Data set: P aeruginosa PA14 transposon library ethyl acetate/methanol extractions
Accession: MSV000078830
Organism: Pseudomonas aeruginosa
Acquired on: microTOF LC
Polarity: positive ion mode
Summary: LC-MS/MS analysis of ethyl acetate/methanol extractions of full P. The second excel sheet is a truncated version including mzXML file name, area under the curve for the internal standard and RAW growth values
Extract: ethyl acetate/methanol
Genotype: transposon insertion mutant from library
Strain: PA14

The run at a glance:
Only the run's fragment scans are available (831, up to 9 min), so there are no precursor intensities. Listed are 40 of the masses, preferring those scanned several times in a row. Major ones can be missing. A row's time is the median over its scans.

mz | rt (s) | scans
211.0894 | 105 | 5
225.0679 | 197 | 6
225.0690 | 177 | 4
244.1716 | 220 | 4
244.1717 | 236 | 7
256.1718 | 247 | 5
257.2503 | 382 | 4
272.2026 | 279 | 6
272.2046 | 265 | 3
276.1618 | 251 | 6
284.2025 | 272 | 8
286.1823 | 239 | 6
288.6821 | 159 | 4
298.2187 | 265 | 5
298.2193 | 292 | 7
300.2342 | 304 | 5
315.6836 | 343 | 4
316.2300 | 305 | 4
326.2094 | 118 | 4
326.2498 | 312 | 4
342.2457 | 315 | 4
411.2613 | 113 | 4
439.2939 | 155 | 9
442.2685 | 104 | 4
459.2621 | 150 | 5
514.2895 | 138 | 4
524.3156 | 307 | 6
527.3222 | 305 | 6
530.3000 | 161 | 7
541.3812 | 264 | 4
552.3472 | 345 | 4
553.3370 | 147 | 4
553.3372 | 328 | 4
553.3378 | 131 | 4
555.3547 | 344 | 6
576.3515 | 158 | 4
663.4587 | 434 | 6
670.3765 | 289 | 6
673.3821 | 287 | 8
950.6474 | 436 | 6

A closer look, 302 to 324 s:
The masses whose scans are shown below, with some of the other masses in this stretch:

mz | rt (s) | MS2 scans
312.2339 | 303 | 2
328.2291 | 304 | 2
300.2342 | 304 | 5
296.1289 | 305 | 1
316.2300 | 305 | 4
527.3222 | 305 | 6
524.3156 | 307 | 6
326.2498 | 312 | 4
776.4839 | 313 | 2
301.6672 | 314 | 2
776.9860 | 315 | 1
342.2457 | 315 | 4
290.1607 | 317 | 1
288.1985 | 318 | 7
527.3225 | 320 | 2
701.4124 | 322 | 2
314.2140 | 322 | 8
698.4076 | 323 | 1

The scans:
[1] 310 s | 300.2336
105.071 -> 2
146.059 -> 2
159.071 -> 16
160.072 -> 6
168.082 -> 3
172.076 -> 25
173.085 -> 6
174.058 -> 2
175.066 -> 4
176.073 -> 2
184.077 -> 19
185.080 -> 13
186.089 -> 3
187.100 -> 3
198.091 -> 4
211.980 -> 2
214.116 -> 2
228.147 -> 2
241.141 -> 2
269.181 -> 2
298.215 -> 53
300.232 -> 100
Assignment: Tentative composition C20H30NO+. This scan alone may not settle the call.

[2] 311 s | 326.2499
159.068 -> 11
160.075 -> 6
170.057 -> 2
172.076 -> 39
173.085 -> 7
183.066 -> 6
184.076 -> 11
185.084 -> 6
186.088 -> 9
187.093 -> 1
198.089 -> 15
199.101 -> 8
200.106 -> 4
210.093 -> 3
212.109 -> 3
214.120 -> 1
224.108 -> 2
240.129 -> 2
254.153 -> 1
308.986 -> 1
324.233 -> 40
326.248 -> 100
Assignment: Ion C22H32NO+, likely [M+H]+ of C22H31NO; structure open. Likely class: Quinolines and derivatives.

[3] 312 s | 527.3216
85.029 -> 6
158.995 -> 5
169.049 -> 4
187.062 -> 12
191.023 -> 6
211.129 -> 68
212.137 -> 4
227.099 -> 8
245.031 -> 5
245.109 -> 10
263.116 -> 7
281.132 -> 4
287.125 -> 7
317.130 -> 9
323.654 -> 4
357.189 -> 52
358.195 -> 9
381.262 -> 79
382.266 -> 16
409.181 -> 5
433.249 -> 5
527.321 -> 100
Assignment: [M+Na]+ of C26H48O9; probably Rha-C10-C10, CCCCCCCC(CC(=O)O)OC(=O)CC(CCCCCCC)OC1OC(C)C(O)C(O)C1O or a near isomer. Likely class: Fatty Acyls.

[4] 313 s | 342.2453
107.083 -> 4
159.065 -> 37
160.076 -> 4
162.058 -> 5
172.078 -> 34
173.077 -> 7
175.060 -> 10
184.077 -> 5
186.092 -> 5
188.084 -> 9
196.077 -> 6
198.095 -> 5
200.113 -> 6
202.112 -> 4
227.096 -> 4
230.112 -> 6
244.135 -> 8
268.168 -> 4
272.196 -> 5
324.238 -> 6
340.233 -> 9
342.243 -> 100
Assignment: Tentative composition C22H32NO2+.

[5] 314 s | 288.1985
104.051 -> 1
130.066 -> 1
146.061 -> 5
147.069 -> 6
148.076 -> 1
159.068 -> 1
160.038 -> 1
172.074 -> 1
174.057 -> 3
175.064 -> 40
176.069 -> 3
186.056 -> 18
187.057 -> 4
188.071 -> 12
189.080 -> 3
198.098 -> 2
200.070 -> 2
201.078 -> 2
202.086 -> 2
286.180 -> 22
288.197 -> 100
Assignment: Probably not a sample metabolite as such: calcium adduct ion, CaC17H30N+.

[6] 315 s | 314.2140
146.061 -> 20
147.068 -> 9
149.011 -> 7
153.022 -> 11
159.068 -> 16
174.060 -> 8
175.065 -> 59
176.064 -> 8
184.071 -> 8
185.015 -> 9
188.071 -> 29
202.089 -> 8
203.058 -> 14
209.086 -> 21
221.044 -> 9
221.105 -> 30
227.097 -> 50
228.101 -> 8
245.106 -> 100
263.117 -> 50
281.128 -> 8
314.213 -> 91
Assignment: Probably not a sample metabolite as such: calcium adduct ion, CaC16H34O3+.

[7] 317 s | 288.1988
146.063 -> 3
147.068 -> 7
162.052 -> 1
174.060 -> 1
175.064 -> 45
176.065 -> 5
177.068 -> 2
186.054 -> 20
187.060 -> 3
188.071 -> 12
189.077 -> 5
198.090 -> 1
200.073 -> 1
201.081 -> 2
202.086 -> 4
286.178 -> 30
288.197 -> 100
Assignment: Probably not a sample metabolite as such: calcium adduct ion, CaC17H30N+.

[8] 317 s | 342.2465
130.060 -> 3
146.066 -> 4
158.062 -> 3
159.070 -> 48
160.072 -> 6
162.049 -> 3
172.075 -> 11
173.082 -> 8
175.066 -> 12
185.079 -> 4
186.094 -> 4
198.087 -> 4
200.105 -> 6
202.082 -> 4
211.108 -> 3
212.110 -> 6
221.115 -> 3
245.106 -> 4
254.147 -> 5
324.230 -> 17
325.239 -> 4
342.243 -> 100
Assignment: Tentative composition C22H32NO2+. This scan alone may not settle the call.

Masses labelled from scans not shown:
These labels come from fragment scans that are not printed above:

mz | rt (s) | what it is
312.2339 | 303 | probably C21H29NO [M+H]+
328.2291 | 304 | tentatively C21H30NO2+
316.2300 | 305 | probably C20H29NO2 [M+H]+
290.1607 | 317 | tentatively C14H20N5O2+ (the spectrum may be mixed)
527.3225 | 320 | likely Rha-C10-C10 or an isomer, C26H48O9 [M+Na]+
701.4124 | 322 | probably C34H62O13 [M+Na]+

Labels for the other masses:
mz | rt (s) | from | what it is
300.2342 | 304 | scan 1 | tentatively C20H30NO+
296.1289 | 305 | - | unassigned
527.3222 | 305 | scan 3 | likely Rha-C10-C10 or an isomer, C26H48O9 [M+Na]+
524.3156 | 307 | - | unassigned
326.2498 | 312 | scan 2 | probably C22H31NO [M+H]+
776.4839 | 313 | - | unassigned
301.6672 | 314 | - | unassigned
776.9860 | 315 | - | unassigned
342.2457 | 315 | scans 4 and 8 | tentatively C22H32NO2+
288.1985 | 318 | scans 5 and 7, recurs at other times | probably a calcium adduct ion (perhaps background, or a peak's tail)
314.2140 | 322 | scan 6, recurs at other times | probably a calcium adduct ion (perhaps background, or a peak's tail)
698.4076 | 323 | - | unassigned